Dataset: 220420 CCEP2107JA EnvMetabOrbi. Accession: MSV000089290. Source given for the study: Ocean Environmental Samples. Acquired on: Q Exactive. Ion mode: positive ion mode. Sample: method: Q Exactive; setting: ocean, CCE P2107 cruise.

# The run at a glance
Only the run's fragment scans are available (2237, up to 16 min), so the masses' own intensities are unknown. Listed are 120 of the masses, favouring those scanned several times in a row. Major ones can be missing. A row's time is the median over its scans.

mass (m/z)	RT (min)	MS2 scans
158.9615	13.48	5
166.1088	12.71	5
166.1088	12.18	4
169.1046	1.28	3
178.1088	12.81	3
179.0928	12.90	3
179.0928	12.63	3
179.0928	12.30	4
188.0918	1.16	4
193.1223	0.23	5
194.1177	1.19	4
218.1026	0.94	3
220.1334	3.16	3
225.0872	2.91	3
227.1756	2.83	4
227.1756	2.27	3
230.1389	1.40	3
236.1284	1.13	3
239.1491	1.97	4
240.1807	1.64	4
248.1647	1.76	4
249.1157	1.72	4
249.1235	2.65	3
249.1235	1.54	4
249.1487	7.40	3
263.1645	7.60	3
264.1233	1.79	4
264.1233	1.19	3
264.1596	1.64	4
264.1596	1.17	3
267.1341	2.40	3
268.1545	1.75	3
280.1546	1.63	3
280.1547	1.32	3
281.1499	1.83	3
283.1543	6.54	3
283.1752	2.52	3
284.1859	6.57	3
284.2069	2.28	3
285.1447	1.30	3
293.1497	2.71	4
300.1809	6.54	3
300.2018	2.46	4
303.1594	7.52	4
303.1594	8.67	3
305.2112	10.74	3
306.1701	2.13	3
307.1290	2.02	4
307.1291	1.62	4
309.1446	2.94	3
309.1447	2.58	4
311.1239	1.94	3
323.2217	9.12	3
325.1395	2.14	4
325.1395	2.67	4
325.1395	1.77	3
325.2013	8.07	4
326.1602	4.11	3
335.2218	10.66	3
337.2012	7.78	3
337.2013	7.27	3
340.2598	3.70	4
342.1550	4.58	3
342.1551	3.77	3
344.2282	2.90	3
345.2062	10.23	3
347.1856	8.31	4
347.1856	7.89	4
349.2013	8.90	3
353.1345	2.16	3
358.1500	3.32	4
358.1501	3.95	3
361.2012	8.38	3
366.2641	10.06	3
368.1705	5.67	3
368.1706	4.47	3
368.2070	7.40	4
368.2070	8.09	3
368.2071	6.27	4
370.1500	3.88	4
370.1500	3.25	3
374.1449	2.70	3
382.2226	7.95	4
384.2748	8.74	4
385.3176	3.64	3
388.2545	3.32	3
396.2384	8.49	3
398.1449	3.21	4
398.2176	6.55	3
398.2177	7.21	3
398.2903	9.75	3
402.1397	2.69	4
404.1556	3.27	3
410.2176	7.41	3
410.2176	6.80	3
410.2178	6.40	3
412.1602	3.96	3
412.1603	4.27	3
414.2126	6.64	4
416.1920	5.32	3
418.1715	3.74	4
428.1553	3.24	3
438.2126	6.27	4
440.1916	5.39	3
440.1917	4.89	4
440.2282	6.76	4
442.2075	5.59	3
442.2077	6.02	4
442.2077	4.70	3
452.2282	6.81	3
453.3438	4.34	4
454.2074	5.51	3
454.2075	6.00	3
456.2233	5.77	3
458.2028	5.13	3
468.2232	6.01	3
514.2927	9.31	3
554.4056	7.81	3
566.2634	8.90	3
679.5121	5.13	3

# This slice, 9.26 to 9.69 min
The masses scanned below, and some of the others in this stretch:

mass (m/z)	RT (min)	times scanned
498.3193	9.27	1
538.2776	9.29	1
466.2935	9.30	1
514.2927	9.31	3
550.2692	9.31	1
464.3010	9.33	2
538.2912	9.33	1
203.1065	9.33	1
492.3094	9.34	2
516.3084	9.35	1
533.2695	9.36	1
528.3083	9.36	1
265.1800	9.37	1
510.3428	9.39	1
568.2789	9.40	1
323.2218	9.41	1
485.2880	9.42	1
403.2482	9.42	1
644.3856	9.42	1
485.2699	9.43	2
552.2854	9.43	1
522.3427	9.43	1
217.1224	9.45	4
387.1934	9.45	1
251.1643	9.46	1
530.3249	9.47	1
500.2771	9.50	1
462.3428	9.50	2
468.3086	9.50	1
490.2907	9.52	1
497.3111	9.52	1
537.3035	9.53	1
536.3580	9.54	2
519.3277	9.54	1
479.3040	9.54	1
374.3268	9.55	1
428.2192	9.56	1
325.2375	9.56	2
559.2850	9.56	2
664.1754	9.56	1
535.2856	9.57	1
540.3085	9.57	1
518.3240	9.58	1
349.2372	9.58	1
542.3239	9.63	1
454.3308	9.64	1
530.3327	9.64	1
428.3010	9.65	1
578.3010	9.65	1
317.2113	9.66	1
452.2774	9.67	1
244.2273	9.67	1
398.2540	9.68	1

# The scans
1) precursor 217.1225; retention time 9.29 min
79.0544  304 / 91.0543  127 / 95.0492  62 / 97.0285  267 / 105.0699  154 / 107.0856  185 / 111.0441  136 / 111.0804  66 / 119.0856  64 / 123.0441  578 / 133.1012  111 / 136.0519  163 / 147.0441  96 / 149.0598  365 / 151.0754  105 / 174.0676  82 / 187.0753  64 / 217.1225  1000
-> Composition C14H17O2+; not identified further. Estimated probability 1.00.
Fragment ions:
m/z 79.0544 C6H7+
m/z 91.0543 C7H7+
m/z 95.0492 C6H7O+
m/z 97.0285 C5H5O2+
m/z 105.0699 C8H9+
m/z 107.0856 C8H11+
m/z 111.0441 C6H7O2+
m/z 111.0804 C7H11O+
m/z 119.0856 C9H11+ loss of C5H6O2
m/z 123.0441 C7H7O2+ loss of C7H10
m/z 136.0519 C8H8O2+•
m/z 147.0441 C9H7O2+ loss of C5H10
m/z 149.0598 C9H9O2+ loss of C5H8
m/z 151.0754 C9H11O2+ loss of C5H6
m/z 174.0676 C11H10O2+•
m/z 187.0753 C12H11O2+ loss of C2H6
m/z 217.1225 C14H17O2+ precursor

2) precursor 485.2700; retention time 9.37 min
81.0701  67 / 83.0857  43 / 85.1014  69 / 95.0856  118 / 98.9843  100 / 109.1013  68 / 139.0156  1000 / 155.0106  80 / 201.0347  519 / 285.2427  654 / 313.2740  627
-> Low-mass fragments fit 109.1013 C8H13+, 95.0856 C7H11+, 85.1014 C6H13+, 81.0701 C6H9+. No confident formula. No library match.

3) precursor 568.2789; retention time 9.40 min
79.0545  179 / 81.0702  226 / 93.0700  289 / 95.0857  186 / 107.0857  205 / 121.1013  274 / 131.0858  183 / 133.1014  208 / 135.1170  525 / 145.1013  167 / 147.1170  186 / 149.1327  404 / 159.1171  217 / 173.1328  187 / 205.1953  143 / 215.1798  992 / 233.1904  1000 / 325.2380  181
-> Tentatively the lipid SQMG 16:3 (C25H42O11S, [M+NH4]+). Estimated probability 0.73.
Fragment ions:
m/z 79.0545 C6H7+
m/z 81.0702 C6H9+
m/z 93.0700 C7H9+
m/z 95.0857 C7H11+
m/z 107.0857 C8H11+
m/z 131.0858 C10H11+
m/z 135.1170 C10H15+
m/z 147.1170 C11H15+
m/z 149.1327 C11H17+
m/z 159.1171 C12H15+
m/z 173.1328 C13H17+
m/z 205.1953 C15H25+
m/z 215.1798 C16H23+
m/z 233.1904 C16H25O+
m/z 325.2380 C19H33O4+

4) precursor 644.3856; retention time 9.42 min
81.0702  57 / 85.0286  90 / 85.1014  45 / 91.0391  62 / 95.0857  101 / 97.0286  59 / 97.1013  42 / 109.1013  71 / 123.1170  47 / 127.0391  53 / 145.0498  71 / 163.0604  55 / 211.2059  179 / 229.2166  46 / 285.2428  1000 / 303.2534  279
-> Tentative composition C29H58NO14+.
Fragment ions:
m/z 81.0702 C6H9+
m/z 85.0286 C4H5O2+
m/z 85.1014 C6H13+
m/z 91.0391 C3H7O3+
m/z 95.0857 C7H11+
m/z 97.0286 C5H5O2+
m/z 97.1013 C7H13+
m/z 109.1013 C8H13+
m/z 123.1170 C9H15+
m/z 127.0391 C6H7O3+
m/z 145.0498 C6H9O4+
m/z 163.0604 C6H11O5+
m/z 211.2059 C14H27O+
m/z 229.2166 C14H29O2+
m/z 285.2428 C17H33O3+
m/z 303.2534 C17H35O4+

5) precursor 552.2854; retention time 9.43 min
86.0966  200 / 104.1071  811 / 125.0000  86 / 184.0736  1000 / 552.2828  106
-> Low-mass fragments fit 104.1071 C5H14NO+, 86.0966 C5H12N+. Commonly read as 104.1071 (choline), though other structures fit. No confident formula. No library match.

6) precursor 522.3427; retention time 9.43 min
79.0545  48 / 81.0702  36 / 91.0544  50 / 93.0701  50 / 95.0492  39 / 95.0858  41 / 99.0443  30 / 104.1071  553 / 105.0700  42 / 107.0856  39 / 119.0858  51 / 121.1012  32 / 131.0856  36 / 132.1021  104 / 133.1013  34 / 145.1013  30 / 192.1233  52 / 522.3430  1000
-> Likely formula C29H47NO7 ([M+H]+, ion C29H48NO7+). Estimated probability 0.81.
Fragment ions:
m/z 79.0545 C6H7+
m/z 81.0702 C6H9+
m/z 91.0544 C7H7+
m/z 93.0701 C7H9+
m/z 95.0492 C6H7O+
m/z 95.0858 C7H11+
m/z 99.0443 C5H7O2+
m/z 104.1071 C5H14NO+
m/z 105.0700 C8H9+
m/z 107.0856 C8H11+
m/z 119.0858 C9H11+
m/z 131.0856 C10H11+
m/z 132.1021 C6H14NO2+
m/z 192.1233 C8H18NO4+
m/z 522.3430 C29H48NO7+ precursor

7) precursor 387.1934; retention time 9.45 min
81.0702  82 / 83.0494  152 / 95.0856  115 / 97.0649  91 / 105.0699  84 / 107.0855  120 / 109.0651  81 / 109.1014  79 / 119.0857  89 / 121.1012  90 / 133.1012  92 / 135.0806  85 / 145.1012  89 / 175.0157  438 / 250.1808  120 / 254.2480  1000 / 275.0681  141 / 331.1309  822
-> Mass differences fit C4H8 to 331.1309. Low-mass fragments fit 119.0857 C9H11+, 109.1014 C8H13+, 109.0651 C7H9O+, 107.0855 C8H11+, 105.0699 C8H9+, 97.0649 C6H9O+, 95.0856 C7H11+, 83.0494 C5H7O+, 81.0702 C6H9+. No confident formula. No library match.

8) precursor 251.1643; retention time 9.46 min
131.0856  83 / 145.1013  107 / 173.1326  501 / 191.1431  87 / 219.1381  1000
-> Likely formula C15H22O3 ([M+H]+, ion C15H23O3+). Estimated probability 0.96.
Possible structures for C15H22O3 [M+H]+ (probability):
C=C1C2CCC(C)(C)C1CCC(=O)C2C(=O)OC (6%)
3-(2-adamantyl)-2-(methoxymethyl)prop-2-enoic acid, COCC(=CC1C2CC3CC(C2)CC1C3)C(=O)O (4%)
other (90%)
Fragment ions:
m/z 131.0856 C10H11+
m/z 173.1326 C13H17+ loss of C2H6O3
m/z 191.1431 C13H19O+ loss of C2H4O2
m/z 219.1381 C14H19O2+ loss of CH4O

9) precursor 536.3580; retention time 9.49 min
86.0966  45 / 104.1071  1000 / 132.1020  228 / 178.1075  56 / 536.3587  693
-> Likely LDGCC 20:5, CCC=CCC=CCC=CCC=CCC=CCCCC(=O)OCC(O)COC(OCC[N+](C)(C)C)C(=O)[O-] or a close isomer (C30H49NO7, [M+H]+). A better scan would help confirm this. Estimated probability 0.73.
Fragment ions:
m/z 86.0966 C5H12N+
m/z 104.1071 C5H14NO+
m/z 132.1020 C6H14NO2+
m/z 178.1075 C7H16NO4+
m/z 536.3587 C30H50NO7+ precursor

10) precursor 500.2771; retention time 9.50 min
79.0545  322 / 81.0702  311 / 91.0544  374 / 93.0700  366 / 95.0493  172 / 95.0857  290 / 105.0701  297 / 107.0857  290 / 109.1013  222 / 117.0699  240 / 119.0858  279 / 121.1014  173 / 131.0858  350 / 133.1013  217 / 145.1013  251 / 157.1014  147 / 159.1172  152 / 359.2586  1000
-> Lipid: LPE 20:5 (C25H42NO7P, [M+H]+). The chain is known only by its carbons and double bonds.
Fragment ions:
m/z 79.0545 C6H7+
m/z 81.0702 C6H9+
m/z 91.0544 C7H7+
m/z 93.0700 C7H9+
m/z 95.0493 C6H7O+
m/z 95.0857 C7H11+
m/z 105.0701 C8H9+
m/z 107.0857 C8H11+
m/z 109.1013 C8H13+
m/z 117.0699 C9H9+
m/z 119.0858 C9H11+
m/z 131.0858 C10H11+
m/z 157.1014 C12H13+
m/z 159.1172 C12H15+
m/z 359.2586 C23H35O3+

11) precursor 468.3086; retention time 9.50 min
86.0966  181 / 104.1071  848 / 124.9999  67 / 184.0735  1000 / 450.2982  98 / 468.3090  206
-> [M+H]+ of LPC 14:0, C22H46NO7P (rule-based lipid annotation).
Fragment ions:
m/z 86.0966 C5H12N+
m/z 104.1071 C5H14NO+
m/z 124.9999 C2H6O4P+
m/z 184.0735 C5H15NO4P+
m/z 450.2982 C22H45NO6P+ loss of H2O
m/z 468.3090 C22H47NO7P+ precursor

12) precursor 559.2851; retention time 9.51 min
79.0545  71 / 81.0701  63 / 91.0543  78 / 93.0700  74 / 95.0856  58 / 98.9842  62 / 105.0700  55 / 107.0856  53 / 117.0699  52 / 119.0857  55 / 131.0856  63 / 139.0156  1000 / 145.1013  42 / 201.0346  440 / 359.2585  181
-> Tentative composition C28H48O7PS+. Estimated probability 0.85.
Fragment ions:
m/z 79.0545 C6H7+
m/z 81.0701 C6H9+
m/z 91.0543 C7H7+
m/z 93.0700 C7H9+
m/z 95.0856 C7H11+
m/z 98.9842 H4O4P+
m/z 105.0700 C8H9+
m/z 107.0856 C8H11+
m/z 117.0699 C9H9+
m/z 119.0857 C9H11+
m/z 131.0856 C10H11+
m/z 139.0156 C3H8O4P+
m/z 359.2585 C23H35O3+

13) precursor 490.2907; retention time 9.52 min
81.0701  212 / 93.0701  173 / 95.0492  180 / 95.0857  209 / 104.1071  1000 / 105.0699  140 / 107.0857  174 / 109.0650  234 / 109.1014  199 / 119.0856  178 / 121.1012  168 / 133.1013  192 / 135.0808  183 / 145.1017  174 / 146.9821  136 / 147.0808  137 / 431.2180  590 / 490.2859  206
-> Comes out with scan 11, and the two masses fit one molecule, C22H46NO7P, as [M+H]+ there and [M+Na]+ here. Likely the lipid LPC 14:0 (C22H46NO7P, [M+Na]+). Estimated probability 0.73.
Fragment ions:
m/z 81.0701 C6H9+
m/z 93.0701 C7H9+
m/z 95.0492 C6H7O+
m/z 95.0857 C7H11+
m/z 104.1071 C5H14NO+
m/z 105.0699 C8H9+
m/z 107.0857 C8H11+
m/z 109.0650 C7H9O+
m/z 109.1014 C8H13+
m/z 119.0856 C9H11+
m/z 146.9821 C2H5NaO4P+
m/z 147.0808 C10H11O+
m/z 431.2180 C19H37NaO7P+ loss of C3H9N
m/z 490.2859 C22H46NNaO7P+ precursor

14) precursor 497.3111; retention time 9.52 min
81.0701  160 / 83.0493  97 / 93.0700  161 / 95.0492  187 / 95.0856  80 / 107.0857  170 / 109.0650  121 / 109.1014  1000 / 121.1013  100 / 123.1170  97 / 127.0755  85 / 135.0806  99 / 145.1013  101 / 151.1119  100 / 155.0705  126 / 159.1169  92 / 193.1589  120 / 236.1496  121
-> Likely formula C27H44O8 ([M+H]+, ion C27H45O8+). Estimated probability 0.84.
Fragment ions:
m/z 81.0701 C6H9+
m/z 83.0493 C5H7O+
m/z 93.0700 C7H9+
m/z 95.0492 C6H7O+
m/z 95.0856 C7H11+
m/z 107.0857 C8H11+
m/z 109.0650 C7H9O+
m/z 109.1014 C8H13+
m/z 123.1170 C9H15+
m/z 127.0755 C7H11O2+
m/z 151.1119 C10H15O+
m/z 155.0705 C8H11O3+
m/z 159.1169 C12H15+
m/z 193.1589 C13H21O+

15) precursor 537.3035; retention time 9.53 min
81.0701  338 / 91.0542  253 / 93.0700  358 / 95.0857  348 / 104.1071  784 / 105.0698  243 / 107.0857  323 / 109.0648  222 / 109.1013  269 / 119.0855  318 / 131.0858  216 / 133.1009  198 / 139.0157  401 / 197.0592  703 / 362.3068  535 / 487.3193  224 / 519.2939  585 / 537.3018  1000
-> Likely formula C27H46O9 ([M+Na]+, ion C27H46NaO9+). A better scan would help confirm this. Estimated probability 0.91.
Fragment ions:
m/z 81.0701 C6H9+
m/z 91.0542 C7H7+
m/z 93.0700 C7H9+
m/z 95.0857 C7H11+
m/z 105.0698 C8H9+
m/z 107.0857 C8H11+
m/z 109.0648 C7H9O+
m/z 109.1013 C8H13+
m/z 119.0855 C9H11+
m/z 131.0858 C10H11+
m/z 197.0592 C13H9O2+
m/z 519.2939 C27H44NaO8+ loss of H2O
m/z 537.3018 C27H46NaO9+ precursor

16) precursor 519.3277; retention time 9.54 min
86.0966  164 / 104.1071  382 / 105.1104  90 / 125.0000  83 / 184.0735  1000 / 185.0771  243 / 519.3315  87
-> Likely the lipid LPC 18:3 (C26H48NO7P, [M+H]+). What was isolated is the M+1 isotope of that ion. Estimated probability 0.79.

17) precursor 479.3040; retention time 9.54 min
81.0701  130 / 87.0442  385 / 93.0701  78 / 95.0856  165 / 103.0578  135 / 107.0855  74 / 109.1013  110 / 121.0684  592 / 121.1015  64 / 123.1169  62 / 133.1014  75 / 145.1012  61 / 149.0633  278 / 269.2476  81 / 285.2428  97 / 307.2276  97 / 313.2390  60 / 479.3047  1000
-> Low-mass fragments fit 123.1169 C9H15+, 109.1013 C8H13+, 107.0855 C8H11+, 95.0856 C7H11+, 93.0701 C7H9+, 87.0442 C4H7O2+, 81.0701 C6H9+. Tentative formulas, best first: C24H47O7S+, score 0.34. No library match.

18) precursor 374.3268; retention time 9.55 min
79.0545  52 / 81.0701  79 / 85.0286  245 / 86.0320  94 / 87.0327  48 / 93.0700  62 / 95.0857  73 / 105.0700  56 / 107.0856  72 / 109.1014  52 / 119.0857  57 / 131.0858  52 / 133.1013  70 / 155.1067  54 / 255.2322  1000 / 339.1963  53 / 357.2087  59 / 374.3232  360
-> Tentative composition C21H44NO4+. Estimated probability 0.56.
Fragment ions:
m/z 79.0545 C6H7+
m/z 81.0701 C6H9+
m/z 85.0286 C4H5O2+
m/z 93.0700 C7H9+
m/z 95.0857 C7H11+
m/z 105.0700 C8H9+
m/z 107.0856 C8H11+
m/z 109.1014 C8H13+
m/z 119.0857 C9H11+
m/z 131.0858 C10H11+
m/z 155.1067 C9H15O2+
m/z 255.2322 C16H31O2+
m/z 374.3232 C21H44NO4+ precursor

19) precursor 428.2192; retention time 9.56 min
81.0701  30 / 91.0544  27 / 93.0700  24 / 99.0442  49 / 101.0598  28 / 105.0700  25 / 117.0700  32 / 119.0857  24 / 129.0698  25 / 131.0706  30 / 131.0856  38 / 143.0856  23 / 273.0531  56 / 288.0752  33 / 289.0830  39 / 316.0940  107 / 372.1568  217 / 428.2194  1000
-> Reads as metal adduct ion. Estimated probability 0.66.

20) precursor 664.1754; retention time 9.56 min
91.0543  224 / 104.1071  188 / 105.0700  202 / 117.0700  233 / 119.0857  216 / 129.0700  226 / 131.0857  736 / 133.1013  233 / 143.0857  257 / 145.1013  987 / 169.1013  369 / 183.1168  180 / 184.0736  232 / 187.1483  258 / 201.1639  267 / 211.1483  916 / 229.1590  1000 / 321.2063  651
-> Low-mass fragments fit 169.1013 C13H13+, 143.0857 C11H11+, 131.0857 C10H11+, 129.0700 C10H9+, 119.0857 C9H11+, 117.0700 C9H9+, 105.0700 C8H9+, 104.1071 C5H14NO+, 91.0543 C7H7+. Commonly read as 104.1071 (choline), 91.0543 (benzyl or tropylium), though other structures fit. Tentative formulas, best first: C25H35N3O16P+, score 0.11; C23H38NO19S+, score 0.09. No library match.

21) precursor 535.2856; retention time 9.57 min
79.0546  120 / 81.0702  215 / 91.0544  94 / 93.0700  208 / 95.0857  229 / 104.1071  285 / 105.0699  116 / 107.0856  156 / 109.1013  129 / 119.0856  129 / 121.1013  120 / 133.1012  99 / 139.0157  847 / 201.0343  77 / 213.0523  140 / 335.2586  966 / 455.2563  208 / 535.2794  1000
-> Low-mass fragments fit 119.0856 C9H11+, 109.1013 C8H13+, 107.0856 C8H11+, 105.0699 C8H9+, 104.1071 C5H14NO+, 95.0857 C7H11+, 93.0700 C7H9+, 91.0544 C7H7+, 81.0702 C6H9+, 79.0546 C6H7+. Commonly read as 104.1071 (choline), though other structures fit. No confident formula. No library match.

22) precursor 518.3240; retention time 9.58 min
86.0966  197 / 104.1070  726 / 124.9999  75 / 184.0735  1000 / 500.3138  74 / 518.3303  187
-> Lipid: LPC 18:3 (C26H48NO7P, [M+H]+).
Fragment ions:
m/z 86.0966 C5H12N+
m/z 104.1070 C5H14NO+
m/z 124.9999 C2H6O4P+
m/z 184.0735 C5H15NO4P+
m/z 500.3138 C26H47NO6P+ loss of H2O
m/z 518.3303 C26H49NO7P+ precursor

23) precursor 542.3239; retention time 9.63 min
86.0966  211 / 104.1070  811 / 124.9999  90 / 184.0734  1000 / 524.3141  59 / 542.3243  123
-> Fragments are those of a lysophosphatidylcholine. Mass fits LPC 20:5, C28H48NO7P, as [M+H]+. Double-bond position and branching are not determined.
Fragment ions:
m/z 86.0966 C5H12N+
m/z 104.1070 C5H14NO+
m/z 124.9999 C2H6O4P+
m/z 184.0734 C5H15NO4P+
m/z 524.3141 C28H47NO6P+ loss of H2O
m/z 542.3243 C28H49NO7P+ precursor

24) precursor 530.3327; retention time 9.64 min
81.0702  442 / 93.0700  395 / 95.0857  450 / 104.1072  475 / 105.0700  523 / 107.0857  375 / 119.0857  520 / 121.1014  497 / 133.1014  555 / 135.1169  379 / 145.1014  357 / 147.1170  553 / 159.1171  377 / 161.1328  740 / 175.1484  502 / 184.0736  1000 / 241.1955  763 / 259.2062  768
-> Low-mass fragments fit 161.1328 C12H17+, 159.1171 C12H15+, 147.1170 C11H15+, 135.1169 C10H15+, 119.0857 C9H11+, 107.0857 C8H11+, 105.0700 C8H9+, 104.1072 C5H14NO+, 95.0857 C7H11+, 93.0700 C7H9+, 81.0702 C6H9+. Commonly read as 104.1072 (choline), though other structures fit. No confident formula. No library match.

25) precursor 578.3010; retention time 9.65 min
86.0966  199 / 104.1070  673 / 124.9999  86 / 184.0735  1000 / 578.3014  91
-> Tentative composition C29H50KNO6P+. This ion alone may not settle the call. Estimated probability 0.75.
Fragment ions:
m/z 86.0966 C5H12N+
m/z 104.1070 C5H14NO+
m/z 578.3014 C29H50KNO6P+ precursor

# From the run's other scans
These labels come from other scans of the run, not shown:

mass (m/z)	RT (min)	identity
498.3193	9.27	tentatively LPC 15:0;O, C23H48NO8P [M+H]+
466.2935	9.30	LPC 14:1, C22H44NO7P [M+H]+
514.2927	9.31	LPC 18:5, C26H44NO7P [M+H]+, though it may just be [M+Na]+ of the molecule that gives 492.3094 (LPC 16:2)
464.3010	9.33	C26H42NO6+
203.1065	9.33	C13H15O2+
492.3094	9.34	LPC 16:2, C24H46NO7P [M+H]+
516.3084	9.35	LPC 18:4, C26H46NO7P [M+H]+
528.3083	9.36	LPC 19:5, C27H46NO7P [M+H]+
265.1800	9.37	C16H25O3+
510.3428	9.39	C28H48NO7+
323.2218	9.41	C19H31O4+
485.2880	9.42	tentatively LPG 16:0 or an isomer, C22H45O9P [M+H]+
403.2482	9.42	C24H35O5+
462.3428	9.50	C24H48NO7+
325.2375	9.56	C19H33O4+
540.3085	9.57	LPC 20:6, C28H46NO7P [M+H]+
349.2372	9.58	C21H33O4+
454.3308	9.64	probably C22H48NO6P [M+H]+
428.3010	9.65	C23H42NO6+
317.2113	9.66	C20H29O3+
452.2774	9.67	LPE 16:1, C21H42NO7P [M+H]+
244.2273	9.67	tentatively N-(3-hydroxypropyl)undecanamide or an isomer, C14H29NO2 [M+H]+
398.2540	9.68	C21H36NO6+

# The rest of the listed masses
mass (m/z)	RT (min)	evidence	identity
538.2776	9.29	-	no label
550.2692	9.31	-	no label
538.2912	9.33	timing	probably [M+Na]+ of the molecule that gives 516.3084 (LPC 18:4)
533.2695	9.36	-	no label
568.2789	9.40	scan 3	tentatively SQMG 16:3, C25H42O11S [M+NH4]+
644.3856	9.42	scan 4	tentatively C29H58NO14+
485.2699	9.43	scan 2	no label
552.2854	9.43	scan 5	no label
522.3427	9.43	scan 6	probably C29H47NO7 [M+H]+
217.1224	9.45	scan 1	C14H17O2+
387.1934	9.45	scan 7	no label
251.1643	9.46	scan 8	probably C15H22O3 [M+H]+
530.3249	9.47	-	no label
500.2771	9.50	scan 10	LPE 20:5, C25H42NO7P [M+H]+
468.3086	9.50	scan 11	LPC 14:0, C22H46NO7P [M+H]+
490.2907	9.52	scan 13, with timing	probably [M+Na]+ of the molecule that gives 468.3086 (LPC 14:0)
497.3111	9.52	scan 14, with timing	probably [M+H-H2O]+ of the molecule that gives 537.3035 (C27H46O9)
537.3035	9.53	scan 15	probably C27H46O9 [M+Na]+
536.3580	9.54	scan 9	likely LDGCC 20:5 or an isomer, C30H49NO7 [M+H]+
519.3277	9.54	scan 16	perhaps an isotope peak of C26H49NO7P+
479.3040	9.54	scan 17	no label
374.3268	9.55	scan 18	tentatively C21H44NO4+
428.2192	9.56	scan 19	probably a metal adduct ion
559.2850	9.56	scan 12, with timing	tentatively C28H48O7PS+, though it may just be [M+2Na-H]+ of the molecule that gives 537.3035 (C27H46O9)
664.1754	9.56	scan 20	no label
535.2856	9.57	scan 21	no label
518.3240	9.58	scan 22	LPC 18:3, C26H48NO7P [M+H]+
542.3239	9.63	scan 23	LPC 20:5, C28H48NO7P [M+H]+
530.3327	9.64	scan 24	no label
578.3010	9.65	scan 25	tentatively C29H50KNO6P+

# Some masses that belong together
- At 9.35 min, 2 masses probably come from one molecule, LPC 18:4 (C26H46NO7P): 516.3084 [M+H]+ and 538.2912 [M+Na]+.
- At 9.50 min, 2 masses probably come from one molecule, LPC 14:0 (C22H46NO7P): 468.3086 [M+H]+ and 490.2907 [M+Na]+.
- At 9.53 min, 2 masses probably come from one molecule, C27H46O9: 537.3035 [M+Na]+ and 497.3111 [M+H-H2O]+.